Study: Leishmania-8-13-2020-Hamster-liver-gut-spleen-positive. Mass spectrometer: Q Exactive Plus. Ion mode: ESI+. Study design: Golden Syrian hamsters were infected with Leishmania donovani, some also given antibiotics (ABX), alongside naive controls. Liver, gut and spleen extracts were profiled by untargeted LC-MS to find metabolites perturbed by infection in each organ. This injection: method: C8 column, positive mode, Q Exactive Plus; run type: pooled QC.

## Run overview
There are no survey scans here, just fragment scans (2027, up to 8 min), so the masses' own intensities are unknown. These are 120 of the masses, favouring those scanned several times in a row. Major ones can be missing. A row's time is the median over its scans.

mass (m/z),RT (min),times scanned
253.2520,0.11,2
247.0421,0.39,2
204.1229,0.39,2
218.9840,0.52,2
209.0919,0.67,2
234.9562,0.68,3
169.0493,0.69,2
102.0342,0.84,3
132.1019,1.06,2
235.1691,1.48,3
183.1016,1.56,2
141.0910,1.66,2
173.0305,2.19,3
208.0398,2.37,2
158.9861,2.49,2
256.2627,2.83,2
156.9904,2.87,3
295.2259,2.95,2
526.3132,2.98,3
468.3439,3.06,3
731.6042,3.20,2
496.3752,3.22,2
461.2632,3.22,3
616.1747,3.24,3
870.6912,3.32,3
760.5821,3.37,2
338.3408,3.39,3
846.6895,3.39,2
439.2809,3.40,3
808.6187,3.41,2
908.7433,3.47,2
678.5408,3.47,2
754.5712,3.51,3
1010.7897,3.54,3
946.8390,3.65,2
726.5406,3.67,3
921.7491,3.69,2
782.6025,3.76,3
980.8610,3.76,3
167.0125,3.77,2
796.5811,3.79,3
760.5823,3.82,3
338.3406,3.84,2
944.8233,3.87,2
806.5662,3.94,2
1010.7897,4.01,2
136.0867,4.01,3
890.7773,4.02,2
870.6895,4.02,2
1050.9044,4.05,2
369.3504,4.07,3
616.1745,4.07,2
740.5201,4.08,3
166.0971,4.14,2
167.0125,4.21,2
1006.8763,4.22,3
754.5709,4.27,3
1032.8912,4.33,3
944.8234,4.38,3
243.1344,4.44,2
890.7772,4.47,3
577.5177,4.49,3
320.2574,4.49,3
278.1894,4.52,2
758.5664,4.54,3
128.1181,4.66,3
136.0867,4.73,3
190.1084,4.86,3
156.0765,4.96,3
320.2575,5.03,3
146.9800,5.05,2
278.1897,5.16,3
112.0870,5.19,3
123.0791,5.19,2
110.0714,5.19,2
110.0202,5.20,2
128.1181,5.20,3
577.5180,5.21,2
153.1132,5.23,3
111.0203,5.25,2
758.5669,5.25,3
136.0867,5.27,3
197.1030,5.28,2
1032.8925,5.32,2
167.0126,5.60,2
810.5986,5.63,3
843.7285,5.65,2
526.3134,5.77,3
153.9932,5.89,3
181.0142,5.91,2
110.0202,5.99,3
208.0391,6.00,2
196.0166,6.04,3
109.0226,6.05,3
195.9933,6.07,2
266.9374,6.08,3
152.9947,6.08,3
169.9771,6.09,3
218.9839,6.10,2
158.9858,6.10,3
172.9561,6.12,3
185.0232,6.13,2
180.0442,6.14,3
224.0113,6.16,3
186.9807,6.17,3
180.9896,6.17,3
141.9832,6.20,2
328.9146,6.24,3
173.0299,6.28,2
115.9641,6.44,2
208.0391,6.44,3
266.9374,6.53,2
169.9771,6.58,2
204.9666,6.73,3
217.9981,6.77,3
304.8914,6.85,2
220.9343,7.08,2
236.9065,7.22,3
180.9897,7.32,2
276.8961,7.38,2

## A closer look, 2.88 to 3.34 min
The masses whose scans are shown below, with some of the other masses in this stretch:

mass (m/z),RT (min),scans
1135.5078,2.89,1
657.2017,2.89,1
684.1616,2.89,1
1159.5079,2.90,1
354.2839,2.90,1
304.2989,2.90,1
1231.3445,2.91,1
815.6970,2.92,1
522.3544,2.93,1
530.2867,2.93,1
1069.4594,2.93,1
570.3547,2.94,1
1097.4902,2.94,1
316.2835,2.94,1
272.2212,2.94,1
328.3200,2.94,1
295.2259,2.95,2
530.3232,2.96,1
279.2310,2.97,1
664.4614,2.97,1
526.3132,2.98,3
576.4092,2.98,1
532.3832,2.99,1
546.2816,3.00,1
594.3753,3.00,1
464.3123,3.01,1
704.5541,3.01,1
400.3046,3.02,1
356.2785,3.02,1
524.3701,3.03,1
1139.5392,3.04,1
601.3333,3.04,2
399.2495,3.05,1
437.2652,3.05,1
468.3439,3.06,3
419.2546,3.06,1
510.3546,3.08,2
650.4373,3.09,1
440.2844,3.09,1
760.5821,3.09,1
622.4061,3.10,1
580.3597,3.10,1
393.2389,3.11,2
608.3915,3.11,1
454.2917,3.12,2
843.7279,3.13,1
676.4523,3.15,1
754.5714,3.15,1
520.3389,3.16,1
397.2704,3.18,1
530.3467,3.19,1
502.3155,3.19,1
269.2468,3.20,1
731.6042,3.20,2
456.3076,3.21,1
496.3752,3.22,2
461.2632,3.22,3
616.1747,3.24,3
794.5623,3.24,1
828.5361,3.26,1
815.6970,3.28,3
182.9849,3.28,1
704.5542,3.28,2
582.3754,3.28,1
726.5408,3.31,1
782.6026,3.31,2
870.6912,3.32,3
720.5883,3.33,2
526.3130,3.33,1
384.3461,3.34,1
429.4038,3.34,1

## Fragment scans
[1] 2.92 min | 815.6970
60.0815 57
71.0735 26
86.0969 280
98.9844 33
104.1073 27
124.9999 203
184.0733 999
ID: sphingomyelin; SM 42:1;O2; C47H95N2O6P; [M+H]+.
Assigned peaks:
- 60.0815 = C3H10N+
- 86.0969 = C5H12N+
- 124.9999 = C2H6O4P+
- 184.0733 = C5H15NO4P+

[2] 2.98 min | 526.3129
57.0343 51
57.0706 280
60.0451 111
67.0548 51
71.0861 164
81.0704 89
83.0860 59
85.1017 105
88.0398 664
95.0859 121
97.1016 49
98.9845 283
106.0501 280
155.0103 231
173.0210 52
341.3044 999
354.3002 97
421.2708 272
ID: [M+H]+ of LPS 18:0, C24H48NO9P. Confidence 0.95.
Assigned peaks:
- 57.0343 = C3H5O+
- 57.0706 = C4H9+
- 60.0451 = C2H6NO+
- 67.0548 = C5H7+
- 71.0861 = C5H11+
- 81.0704 = C6H9+
- 83.0860 = C6H11+
- 85.1017 = C6H13+
- 88.0398 = C3H6NO2+
- 95.0859 = C7H11+
- 97.1016 = C7H13+
- 98.9845 = H4O4P+
- 106.0501 = C3H8NO3+
- 155.0103 = C3H8O5P+
- 173.0210 = C3H10O6P+
- 341.3044 = C21H41O3+ loss of C3H8NO6P
- 354.3002 = C21H40NO3+ loss of C3H9O6P
- 421.2708 = C21H42O6P+ loss of C3H7NO3

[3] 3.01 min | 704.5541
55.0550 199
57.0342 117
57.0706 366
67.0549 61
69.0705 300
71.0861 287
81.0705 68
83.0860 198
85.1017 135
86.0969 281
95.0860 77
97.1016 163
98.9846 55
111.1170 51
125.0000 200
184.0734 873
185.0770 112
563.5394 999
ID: Composition C39H79NO7P+; not identified further. Confidence 0.93. Likely class: Glycerophospholipids.
Assigned peaks:
- 55.0550 = C4H7+
- 57.0342 = C3H5O+
- 57.0706 = C4H9+
- 67.0549 = C5H7+
- 69.0705 = C5H9+
- 71.0861 = C5H11+
- 81.0705 = C6H9+
- 83.0860 = C6H11+
- 85.1017 = C6H13+
- 86.0969 = C5H12N+
- 95.0860 = C7H11+
- 97.1016 = C7H13+
- 98.9846 = H4O4P+
- 111.1170 = C8H15+
- 125.0000 = C2H6O4P+
- 184.0734 = C5H15NO4P+
- 563.5394 = C37H71O3+ loss of C2H8NO4P

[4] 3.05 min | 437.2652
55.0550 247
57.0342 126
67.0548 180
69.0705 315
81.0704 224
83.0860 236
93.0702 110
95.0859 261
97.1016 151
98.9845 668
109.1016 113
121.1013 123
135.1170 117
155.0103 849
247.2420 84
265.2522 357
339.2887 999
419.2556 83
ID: Lipid LPA 18:1 (C21H41O7P, [M+H]+), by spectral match.
Assigned peaks:
- 81.0704 = C6H9+
- 83.0860 = C6H11+
- 93.0702 = C7H9+
- 95.0859 = C7H11+
- 97.1016 = C7H13+
- 98.9845 = H4O4P+
- 109.1016 = C8H13+
- 121.1013 = C9H13+
- 135.1170 = C10H15+
- 155.0103 = C3H8O5P+
- 247.2420 = C18H31+
- 265.2522 = C18H33O+ loss of C3H9O6P
- 339.2887 = C21H39O3+ loss of H3PO4

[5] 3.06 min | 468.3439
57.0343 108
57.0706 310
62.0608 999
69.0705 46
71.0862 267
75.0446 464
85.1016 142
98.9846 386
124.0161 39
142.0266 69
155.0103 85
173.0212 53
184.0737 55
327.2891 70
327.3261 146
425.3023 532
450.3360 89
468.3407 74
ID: Composition C23H51NO6P+; not identified further. Confidence 1.00. Likely class: Glycerophospholipids.
Assigned peaks:
- 57.0343 = C3H5O+
- 57.0706 = C4H9+
- 62.0608 = C2H8NO+
- 69.0705 = C5H9+
- 71.0862 = C5H11+
- 75.0446 = C3H7O2+
- 85.1016 = C6H13+
- 98.9846 = H4O4P+
- 142.0266 = C2H9NO4P+
- 155.0103 = C3H8O5P+
- 173.0212 = C3H10O6P+
- 184.0737 = C5H15NO4P+
- 327.2891 = C20H39O3+
- 327.3261 = C21H43O2+ loss of C2H8NO4P
- 425.3023 = C21H46O6P+ loss of C2H5N
- 450.3360 = C23H49NO5P+ loss of H2O
- 468.3407 = precursor

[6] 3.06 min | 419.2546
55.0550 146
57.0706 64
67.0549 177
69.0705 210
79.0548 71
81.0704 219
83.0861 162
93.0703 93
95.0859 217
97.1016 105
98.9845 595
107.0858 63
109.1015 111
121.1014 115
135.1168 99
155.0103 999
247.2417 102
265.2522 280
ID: Elutes with scan 4, and the two masses fit one molecule, C21H41O7P, as [M+H]+ there and [M+H-H2O]+ here. Without that clue: [M+H]+ of C21H39O6P; a weak lead is CPA(18:1(9Z)/0:0), CCCCCCCCC=CCCCCCCCC(=O)OCC1COP(=O)(O)O1 or something close to it. Confidence 0.50.
Assigned peaks:
- 55.0550 = C4H7+
- 57.0706 = C4H9+
- 67.0549 = C5H7+
- 69.0705 = C5H9+
- 79.0548 = C6H7+
- 81.0704 = C6H9+
- 83.0861 = C6H11+
- 93.0703 = C7H9+
- 95.0859 = C7H11+
- 97.1016 = C7H13+
- 98.9845 = H4O4P+
- 107.0858 = C8H11+
- 109.1015 = C8H13+
- 121.1014 = C9H13+
- 135.1168 = C10H15+
- 155.0103 = C3H8O5P+
- 247.2417 = C18H31+ loss of C3H9O6P
- 265.2522 = C18H33O+ loss of C3H7O5P

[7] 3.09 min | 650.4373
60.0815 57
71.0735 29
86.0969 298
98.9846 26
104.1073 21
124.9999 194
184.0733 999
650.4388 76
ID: Probably PC 25:1;O, C33H65NO9P, as [M]+. Confidence 0.70.
Assigned peaks:
- 60.0815 = C3H10N+
- 86.0969 = C5H12N+
- 124.9999 = C2H6O4P+
- 184.0733 = C5H15NO4P+
- 650.4388 = precursor

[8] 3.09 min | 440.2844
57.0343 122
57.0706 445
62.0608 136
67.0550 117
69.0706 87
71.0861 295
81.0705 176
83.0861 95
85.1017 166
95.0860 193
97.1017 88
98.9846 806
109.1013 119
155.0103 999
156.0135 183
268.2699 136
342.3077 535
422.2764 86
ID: Tentatively the lipid LPA 18:0 (C21H43O7P, [M+H]+). The selected precursor is its M+1 isotope peak. Confidence 0.54.

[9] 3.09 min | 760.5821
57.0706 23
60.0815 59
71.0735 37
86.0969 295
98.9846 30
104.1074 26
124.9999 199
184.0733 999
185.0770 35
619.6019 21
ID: phosphatidylcholine; PC 34:1; C42H82NO8P; [M+H]+.
Assigned peaks:
- 60.0815 = C3H10N+
- 86.0969 = C5H12N+
- 124.9999 = C2H6O4P+
- 184.0733 = C5H15NO4P+

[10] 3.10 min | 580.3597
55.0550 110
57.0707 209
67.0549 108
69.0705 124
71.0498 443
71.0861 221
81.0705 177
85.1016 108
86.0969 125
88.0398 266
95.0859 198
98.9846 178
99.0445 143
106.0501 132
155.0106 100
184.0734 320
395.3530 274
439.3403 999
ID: Composition C28H55NO9P+; not identified further. Confidence 0.93.
Assigned peaks:
- 55.0550 = C4H7+
- 57.0707 = C4H9+
- 67.0549 = C5H7+
- 69.0705 = C5H9+
- 71.0498 = C4H7O+
- 71.0861 = C5H11+
- 81.0705 = C6H9+
- 85.1016 = C6H13+
- 86.0969 = C5H12N+
- 88.0398 = C3H6NO2+
- 95.0859 = C7H11+
- 98.9846 = H4O4P+
- 99.0445 = C5H7O2+
- 106.0501 = C3H8NO3+
- 155.0106 = C3H8O5P+
- 184.0734 = C5H15NO4P+
- 395.3530 = C25H47O3+ loss of C3H8NO6P

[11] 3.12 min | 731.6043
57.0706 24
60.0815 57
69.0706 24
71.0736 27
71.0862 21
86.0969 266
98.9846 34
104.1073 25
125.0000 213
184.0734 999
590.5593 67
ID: Lipid: SM 36:1;O2 (C41H83N2O6P, [M+H]+).
Assigned peaks:
- 60.0815 = C3H10N+
- 86.0969 = C5H12N+
- 125.0000 = C2H6O4P+
- 184.0734 = C5H15NO4P+

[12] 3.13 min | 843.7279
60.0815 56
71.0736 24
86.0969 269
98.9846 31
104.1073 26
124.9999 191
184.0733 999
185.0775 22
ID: Fragments are those of a sphingomyelin. Mass fits SM 44:1;O2, C49H99N2O6P, as [M+H]+.
Assigned peaks:
- 60.0815 = C3H10N+
- 86.0969 = C5H12N+
- 124.9999 = C2H6O4P+
- 184.0733 = C5H15NO4P+

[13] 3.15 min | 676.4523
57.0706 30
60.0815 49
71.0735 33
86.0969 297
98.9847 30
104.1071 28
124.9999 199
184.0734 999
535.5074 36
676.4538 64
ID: Ion formula probably C35H67NO9P+.
Assigned peaks:
- 60.0815 = C3H10N+
- 86.0969 = C5H12N+
- 124.9999 = C2H6O4P+
- 184.0734 = C5H15NO4P+
- 676.4538 = precursor

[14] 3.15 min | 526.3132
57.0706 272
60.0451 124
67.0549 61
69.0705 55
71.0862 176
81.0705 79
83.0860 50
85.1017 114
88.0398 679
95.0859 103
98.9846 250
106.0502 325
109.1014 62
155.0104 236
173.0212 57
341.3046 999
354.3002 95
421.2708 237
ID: [M+H]+ of LPS 18:0, C24H48NO9P. Confidence 0.95.
Assigned peaks:
- 57.0706 = C4H9+
- 60.0451 = C2H6NO+
- 67.0549 = C5H7+
- 69.0705 = C5H9+
- 71.0862 = C5H11+
- 81.0705 = C6H9+
- 83.0860 = C6H11+
- 85.1017 = C6H13+
- 88.0398 = C3H6NO2+
- 95.0859 = C7H11+
- 98.9846 = H4O4P+
- 106.0502 = C3H8NO3+
- 109.1014 = C8H13+
- 155.0104 = C3H8O5P+
- 173.0212 = C3H10O6P+
- 341.3046 = C21H41O3+ loss of C3H8NO6P
- 354.3002 = C21H40NO3+ loss of C3H9O6P
- 421.2708 = C21H42O6P+ loss of C3H7NO3

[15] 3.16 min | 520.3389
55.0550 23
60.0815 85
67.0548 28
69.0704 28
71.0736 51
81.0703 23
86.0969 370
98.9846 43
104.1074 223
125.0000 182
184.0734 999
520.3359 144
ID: Level 3: LPC 18:2 | C26H50NO7P | [M+H]+.
Assigned peaks:
- 60.0815 = C3H10N+
- 86.0969 = C5H12N+
- 98.9846 = H4O4P+
- 104.1074 = C5H14NO+
- 125.0000 = C2H6O4P+
- 184.0734 = C5H15NO4P+
- 520.3359 = precursor

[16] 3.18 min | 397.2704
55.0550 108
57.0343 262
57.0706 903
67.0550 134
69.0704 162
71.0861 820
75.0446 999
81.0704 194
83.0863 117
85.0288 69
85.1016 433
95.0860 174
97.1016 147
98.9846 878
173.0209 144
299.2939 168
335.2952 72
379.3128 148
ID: Tentatively the lipid LPA O-16:0 (C19H41O6P, [M+H]+). Confidence 0.52.
Assigned peaks:
- 55.0550 = C4H7+
- 57.0343 = C3H5O+
- 57.0706 = C4H9+
- 67.0550 = C5H7+
- 69.0704 = C5H9+
- 71.0861 = C5H11+
- 75.0446 = C3H7O2+
- 81.0704 = C6H9+
- 83.0863 = C6H11+
- 85.0288 = C4H5O2+
- 85.1016 = C6H13+
- 95.0860 = C7H11+
- 97.1016 = C7H13+
- 98.9846 = H4O4P+
- 173.0209 = C3H10O6P+
- 299.2939 = C19H39O2+ loss of H3PO4

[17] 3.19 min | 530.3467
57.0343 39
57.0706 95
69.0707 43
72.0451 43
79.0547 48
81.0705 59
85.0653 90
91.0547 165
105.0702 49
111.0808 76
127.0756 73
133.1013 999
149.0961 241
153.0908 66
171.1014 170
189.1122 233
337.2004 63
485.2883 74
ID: C31H48NO6+; most likely C31H44O6 as [M+NH4]+. No structure assigned. Confidence 0.90.
Assigned peaks:
- 57.0706 = C4H9+
- 69.0707 = C5H9+
- 79.0547 = C6H7+
- 81.0705 = C6H9+
- 85.0653 = C5H9O+
- 91.0547 = C7H7+
- 105.0702 = C8H9+
- 111.0808 = C7H11O+
- 127.0756 = C7H11O2+
- 133.1013 = C10H13+
- 149.0961 = C10H13O+
- 153.0908 = C9H13O2+
- 171.1014 = C9H15O3+
- 189.1122 = C9H17O4+
- 337.2004 = C19H29O5+ loss of C12H19NO

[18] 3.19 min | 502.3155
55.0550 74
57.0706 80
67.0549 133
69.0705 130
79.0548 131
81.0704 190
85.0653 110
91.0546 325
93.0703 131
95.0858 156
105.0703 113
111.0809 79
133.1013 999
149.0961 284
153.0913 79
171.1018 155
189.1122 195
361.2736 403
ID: [M+NH4]+ of C29H40O6, probably CCCc1ccc(C2OC(C(O)CO)C3OC(c4ccc(CCC)cc4)OC(CCC)C3O2)cc1. Confidence 0.74.
Assigned peaks:
- 55.0550 = C4H7+
- 57.0706 = C4H9+
- 67.0549 = C5H7+
- 69.0705 = C5H9+
- 79.0548 = C6H7+
- 81.0704 = C6H9+
- 85.0653 = C5H9O+
- 91.0546 = C7H7+ benzyl/tropylium
- 93.0703 = C7H9+
- 95.0858 = C7H11+
- 105.0703 = C8H9+
- 111.0809 = C7H11O+
- 133.1013 = C10H13+
- 149.0961 = C10H13O+
- 153.0913 = C9H13O2+
- 171.1018 = C9H15O3+
- 189.1122 = C9H17O4+
- 361.2736 = C23H37O3+ loss of C6H7NO3
Chance of each structure for C29H40O6 [M+NH4]+:
- 74% CCCc1ccc(C2OC(C(O)CO)C3OC(c4ccc(CCC)cc4)OC(CCC)C3O2)cc1
- 26% other

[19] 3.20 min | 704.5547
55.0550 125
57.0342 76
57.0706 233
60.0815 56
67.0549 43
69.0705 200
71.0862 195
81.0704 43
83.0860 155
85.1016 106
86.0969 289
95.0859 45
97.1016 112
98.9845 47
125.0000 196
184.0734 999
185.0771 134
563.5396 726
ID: Composition C39H79NO7P+; not identified further. Confidence 0.93. Likely class: Glycerophospholipids.
Assigned peaks:
- 55.0550 = C4H7+
- 57.0342 = C3H5O+
- 57.0706 = C4H9+
- 60.0815 = C3H10N+
- 67.0549 = C5H7+
- 69.0705 = C5H9+
- 71.0862 = C5H11+
- 81.0704 = C6H9+
- 83.0860 = C6H11+
- 85.1016 = C6H13+
- 86.0969 = C5H12N+
- 95.0859 = C7H11+
- 97.1016 = C7H13+
- 98.9845 = H4O4P+
- 125.0000 = C2H6O4P+
- 184.0734 = C5H15NO4P+
- 563.5396 = C37H71O3+ loss of C2H8NO4P

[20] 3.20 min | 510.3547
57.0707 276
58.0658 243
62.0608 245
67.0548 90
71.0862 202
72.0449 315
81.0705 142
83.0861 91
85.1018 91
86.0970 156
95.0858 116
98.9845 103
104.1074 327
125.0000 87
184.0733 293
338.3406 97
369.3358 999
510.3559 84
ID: Composition C25H53NO7P+; not identified further. Confidence 1.00.
Assigned peaks:
- 57.0707 = C4H9+
- 58.0658 = C3H8N+
- 62.0608 = C2H8NO+
- 67.0548 = C5H7+
- 71.0862 = C5H11+
- 72.0449 = C3H6NO+
- 81.0705 = C6H9+
- 83.0861 = C6H11+
- 85.1018 = C6H13+
- 86.0970 = C5H12N+
- 95.0858 = C7H11+
- 98.9845 = H4O4P+
- 104.1074 = C5H14NO+
- 125.0000 = C2H6O4P+
- 184.0733 = C5H15NO4P+
- 369.3358 = C23H45O3+ loss of C2H8NO4P
- 510.3559 = precursor

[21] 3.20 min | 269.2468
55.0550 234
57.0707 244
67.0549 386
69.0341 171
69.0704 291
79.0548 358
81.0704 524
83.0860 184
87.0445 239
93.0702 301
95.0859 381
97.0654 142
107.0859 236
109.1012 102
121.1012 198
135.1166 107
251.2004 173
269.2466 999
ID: Tentative formulas, best first: C17H33O2+ 0.89. Assuming C17H33O2+: assigned ions: 135.1166 C10H15+, 121.1012 C9H13+, 109.1012 C8H13+, 107.0859 C8H11+, 97.0654 C6H9O+, 95.0859 C7H11+, 93.0702 C7H9+, 87.0445 C4H7O2+, 83.0860 C6H11+, 81.0704 C6H9+, 79.0548 C6H7+, 69.0704 C5H9+, 69.0341 C4H5O+, 67.0549 C5H7+, 57.0707 C4H9+, 55.0550 C4H7+. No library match.

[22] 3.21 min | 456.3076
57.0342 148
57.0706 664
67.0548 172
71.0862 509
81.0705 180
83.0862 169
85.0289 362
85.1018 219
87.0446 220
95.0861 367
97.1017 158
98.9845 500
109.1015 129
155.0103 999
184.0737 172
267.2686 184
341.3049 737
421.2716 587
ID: C21H47NO7P+; most likely C21H43O7P as [M+NH4]+. No structure assigned. Confidence 0.76.
Assigned peaks:
- 57.0342 = C3H5O+
- 57.0706 = C4H9+
- 67.0548 = C5H7+
- 71.0862 = C5H11+
- 81.0705 = C6H9+
- 83.0862 = C6H11+
- 85.0289 = C4H5O2+
- 85.1018 = C6H13+
- 87.0446 = C4H7O2+
- 95.0861 = C7H11+
- 97.1017 = C7H13+
- 98.9845 = H4O4P+
- 109.1015 = C8H13+
- 155.0103 = C3H8O5P+
- 184.0737 = C5H15NO4P+
- 267.2686 = C18H35O+
- 421.2716 = C21H42O6P+ loss of H2O + NH3

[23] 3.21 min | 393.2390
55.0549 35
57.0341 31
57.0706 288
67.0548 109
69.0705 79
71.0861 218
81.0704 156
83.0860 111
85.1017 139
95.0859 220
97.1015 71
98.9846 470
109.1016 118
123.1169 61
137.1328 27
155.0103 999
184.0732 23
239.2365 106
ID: Composition C19H38O6P+; not identified further. Confidence 1.00. Likely class: Glycerophospholipids.
Assigned peaks:
- 57.0706 = C4H9+
- 67.0548 = C5H7+
- 69.0705 = C5H9+
- 71.0861 = C5H11+
- 81.0704 = C6H9+
- 83.0860 = C6H11+
- 85.1017 = C6H13+
- 95.0859 = C7H11+
- 97.1015 = C7H13+
- 98.9846 = H4O4P+
- 109.1016 = C8H13+
- 123.1169 = C9H15+
- 155.0103 = C3H8O5P+
- 239.2365 = C16H31O+ loss of C3H7O5P

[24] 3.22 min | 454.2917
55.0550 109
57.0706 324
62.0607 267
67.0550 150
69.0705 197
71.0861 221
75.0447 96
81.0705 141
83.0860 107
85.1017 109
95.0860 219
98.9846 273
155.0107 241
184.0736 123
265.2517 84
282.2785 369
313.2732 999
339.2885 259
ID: Composition C21H45NO7P+; not identified further. Confidence 0.99.
Assigned peaks:
- 55.0550 = C4H7+
- 57.0706 = C4H9+
- 62.0607 = C2H8NO+
- 67.0550 = C5H7+
- 69.0705 = C5H9+
- 71.0861 = C5H11+
- 75.0447 = C3H7O2+
- 81.0705 = C6H9+
- 83.0860 = C6H11+
- 85.1017 = C6H13+
- 95.0860 = C7H11+
- 98.9846 = H4O4P+
- 155.0107 = C3H8O5P+
- 184.0736 = C5H15NO4P+
- 313.2732 = C19H37O3+ loss of C2H8NO4P

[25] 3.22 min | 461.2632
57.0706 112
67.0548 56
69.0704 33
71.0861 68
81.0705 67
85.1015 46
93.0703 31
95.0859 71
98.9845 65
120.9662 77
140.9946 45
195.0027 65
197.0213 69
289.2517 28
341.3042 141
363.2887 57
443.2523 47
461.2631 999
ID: Elutes with scan 22, and the two masses fit one molecule, C21H43O7P, as [M+NH4]+ there and [M+Na]+ here. The ion is then C21H43NaO7P+.
Assigned peaks:
- 57.0706 = C4H9+
- 67.0548 = C5H7+
- 69.0704 = C5H9+
- 71.0861 = C5H11+
- 81.0705 = C6H9+
- 85.1015 = C6H13+
- 93.0703 = C7H9+
- 95.0859 = C7H11+
- 195.0027 = C3H9NaO6P+
- 289.2517 = C18H34NaO+ loss of C3H9O6P
- 363.2887 = C21H40NaO3+ loss of H3PO4
- 461.2631 = precursor

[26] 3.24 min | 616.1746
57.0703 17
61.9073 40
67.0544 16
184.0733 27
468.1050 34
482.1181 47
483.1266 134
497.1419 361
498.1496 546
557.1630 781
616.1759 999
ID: Tentative formulas, best first: C40H26NO6+ 0.09. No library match.

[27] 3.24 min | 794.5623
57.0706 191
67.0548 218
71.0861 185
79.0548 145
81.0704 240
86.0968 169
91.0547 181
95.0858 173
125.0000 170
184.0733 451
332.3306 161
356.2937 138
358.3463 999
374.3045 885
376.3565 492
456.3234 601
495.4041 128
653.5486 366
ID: Ion formula probably C45H79NO8P+. The selected precursor is its M+2 isotope peak. Confidence 0.53.

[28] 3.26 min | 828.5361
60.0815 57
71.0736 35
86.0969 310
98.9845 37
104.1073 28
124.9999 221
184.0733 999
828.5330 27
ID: Ion formula probably C44H79NO11P+. Confidence 0.87.
Assigned peaks:
- 60.0815 = C3H10N+
- 86.0969 = C5H12N+
- 124.9999 = C2H6O4P+
- 184.0733 = C5H15NO4P+
- 828.5330 = precursor

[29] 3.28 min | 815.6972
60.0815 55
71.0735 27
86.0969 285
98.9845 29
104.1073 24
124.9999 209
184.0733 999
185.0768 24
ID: Level 3: SM 42:1;O2 | C47H95N2O6P | [M+H]+.
Assigned peaks:
- 60.0815 = C3H10N+
- 86.0969 = C5H12N+
- 124.9999 = C2H6O4P+
- 184.0733 = C5H15NO4P+

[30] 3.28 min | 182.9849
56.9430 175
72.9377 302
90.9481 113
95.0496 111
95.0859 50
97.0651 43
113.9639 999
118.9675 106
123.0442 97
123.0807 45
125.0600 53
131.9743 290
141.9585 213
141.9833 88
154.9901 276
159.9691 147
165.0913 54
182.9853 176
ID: Precursor loses CO to 154.9901. Formula: undetermined. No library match.

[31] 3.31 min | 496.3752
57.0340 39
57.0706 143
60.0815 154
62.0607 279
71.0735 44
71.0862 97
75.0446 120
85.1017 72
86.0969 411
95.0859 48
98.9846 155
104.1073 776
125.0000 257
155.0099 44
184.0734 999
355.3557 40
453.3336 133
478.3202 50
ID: Tentatively the lipid LPC O-17:0 (C25H54NO6P, [M+H]+). Confidence 0.59.
Assigned peaks:
- 57.0706 = C4H9+
- 60.0815 = C3H10N+
- 62.0607 = C2H8NO+
- 71.0862 = C5H11+
- 75.0446 = C3H7O2+
- 85.1017 = C6H13+
- 86.0969 = C5H12N+
- 95.0859 = C7H11+
- 98.9846 = H4O4P+
- 104.1073 = C5H14NO+
- 125.0000 = C2H6O4P+
- 155.0099 = C3H8O5P+
- 184.0734 = C5H15NO4P+
- 453.3336 = C23H50O6P+ loss of C2H5N

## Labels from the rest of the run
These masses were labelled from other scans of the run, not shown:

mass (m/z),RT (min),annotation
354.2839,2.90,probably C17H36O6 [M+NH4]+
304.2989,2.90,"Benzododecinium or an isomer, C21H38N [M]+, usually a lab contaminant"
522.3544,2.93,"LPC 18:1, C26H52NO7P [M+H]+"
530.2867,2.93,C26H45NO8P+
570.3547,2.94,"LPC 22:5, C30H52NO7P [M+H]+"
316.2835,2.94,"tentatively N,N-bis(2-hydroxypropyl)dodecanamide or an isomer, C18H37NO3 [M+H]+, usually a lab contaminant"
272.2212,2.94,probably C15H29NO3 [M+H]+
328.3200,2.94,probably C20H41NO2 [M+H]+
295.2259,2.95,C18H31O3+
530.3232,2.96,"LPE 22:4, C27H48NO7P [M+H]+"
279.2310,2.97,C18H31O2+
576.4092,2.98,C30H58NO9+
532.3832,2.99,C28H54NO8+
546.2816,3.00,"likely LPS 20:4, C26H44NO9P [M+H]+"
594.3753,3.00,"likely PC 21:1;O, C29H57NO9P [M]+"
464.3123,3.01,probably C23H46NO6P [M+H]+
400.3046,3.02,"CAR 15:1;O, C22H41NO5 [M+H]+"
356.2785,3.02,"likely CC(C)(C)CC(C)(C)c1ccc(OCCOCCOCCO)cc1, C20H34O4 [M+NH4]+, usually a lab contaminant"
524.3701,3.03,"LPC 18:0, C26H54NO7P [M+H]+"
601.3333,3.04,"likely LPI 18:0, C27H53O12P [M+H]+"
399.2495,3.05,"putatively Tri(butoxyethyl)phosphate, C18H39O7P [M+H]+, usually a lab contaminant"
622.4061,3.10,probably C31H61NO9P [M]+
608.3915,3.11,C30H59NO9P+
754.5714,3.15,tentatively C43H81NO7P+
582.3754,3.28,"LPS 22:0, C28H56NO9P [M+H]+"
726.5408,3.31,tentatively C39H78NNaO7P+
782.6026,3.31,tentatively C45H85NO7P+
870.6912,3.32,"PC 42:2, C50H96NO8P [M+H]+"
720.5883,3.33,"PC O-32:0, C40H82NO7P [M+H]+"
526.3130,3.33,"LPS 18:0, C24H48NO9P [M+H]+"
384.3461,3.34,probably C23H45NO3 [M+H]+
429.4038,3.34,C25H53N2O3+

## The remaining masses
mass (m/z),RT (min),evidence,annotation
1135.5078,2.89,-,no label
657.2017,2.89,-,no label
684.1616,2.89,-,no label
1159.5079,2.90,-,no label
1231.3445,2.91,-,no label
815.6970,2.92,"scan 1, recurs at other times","SM 42:1;O2, C47H95N2O6P [M+H]+ (perhaps background, or a peak's tail)"
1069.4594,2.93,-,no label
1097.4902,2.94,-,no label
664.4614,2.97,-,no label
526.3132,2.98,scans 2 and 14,"LPS 18:0, C24H48NO9P [M+H]+"
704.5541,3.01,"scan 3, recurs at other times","C39H79NO7P+ (perhaps background, or a peak's tail)"
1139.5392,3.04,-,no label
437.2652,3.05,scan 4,"putatively LPA 18:1, C21H41O7P [M+H]+"
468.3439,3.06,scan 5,C23H51NO6P+
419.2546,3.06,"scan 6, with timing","tentatively CPA(18:1(9Z)/0:0) or an isomer, C21H39O6P [M+H]+, though it may just be [M+H-H2O]+ of the molecule that gives 437.2652 (putatively LPA 18:1)"
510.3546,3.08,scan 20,C25H53NO7P+
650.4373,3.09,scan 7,"likely PC 25:1;O, C33H65NO9P [M]+"
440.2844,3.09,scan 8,perhaps an isotope peak of C21H44O7P+
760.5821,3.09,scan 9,"PC 34:1, C42H82NO8P [M+H]+"
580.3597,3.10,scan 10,C28H55NO9P+
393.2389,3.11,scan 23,C19H38O6P+
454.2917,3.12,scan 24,C21H45NO7P+
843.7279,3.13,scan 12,"SM 44:1;O2, C49H99N2O6P [M+H]+"
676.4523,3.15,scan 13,tentatively C35H67NO9P+
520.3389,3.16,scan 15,"LPC 18:2, C26H50NO7P [M+H]+"
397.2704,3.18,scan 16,"tentatively LPA O-16:0, C19H41O6P [M+H]+"
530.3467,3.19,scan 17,probably C31H44O6 [M+NH4]+
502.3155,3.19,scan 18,"likely CCCc1ccc(C2OC(C(O)CO)C3OC(c4ccc(CCC)cc4)OC(CCC)C3O2)cc1, C29H40O6 [M+NH4]+"
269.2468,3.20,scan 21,no label
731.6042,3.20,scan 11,"SM 36:1;O2, C41H83N2O6P [M+H]+"
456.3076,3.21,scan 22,probably C21H43O7P [M+NH4]+
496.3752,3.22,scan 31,"tentatively LPC O-17:0, C25H54NO6P [M+H]+"
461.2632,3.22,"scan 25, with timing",probably [M+Na]+ of the molecule that gives 456.3076 (C21H43O7P)
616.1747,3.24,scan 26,no label
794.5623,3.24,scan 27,perhaps an isotope peak of C45H79NO8P+
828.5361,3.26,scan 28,tentatively C44H79NO11P+
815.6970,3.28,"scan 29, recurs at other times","SM 42:1;O2, C47H95N2O6P [M+H]+ (perhaps background, or a peak's tail)"
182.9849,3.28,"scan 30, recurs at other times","no label (perhaps background, or a peak's tail)"
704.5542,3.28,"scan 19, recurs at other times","C39H79NO7P+ (perhaps background, or a peak's tail)"

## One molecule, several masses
- At 3.21 min, 2 masses probably come from one molecule, C21H43O7P: 456.3076 [M+NH4]+ and 461.2632 [M+Na]+.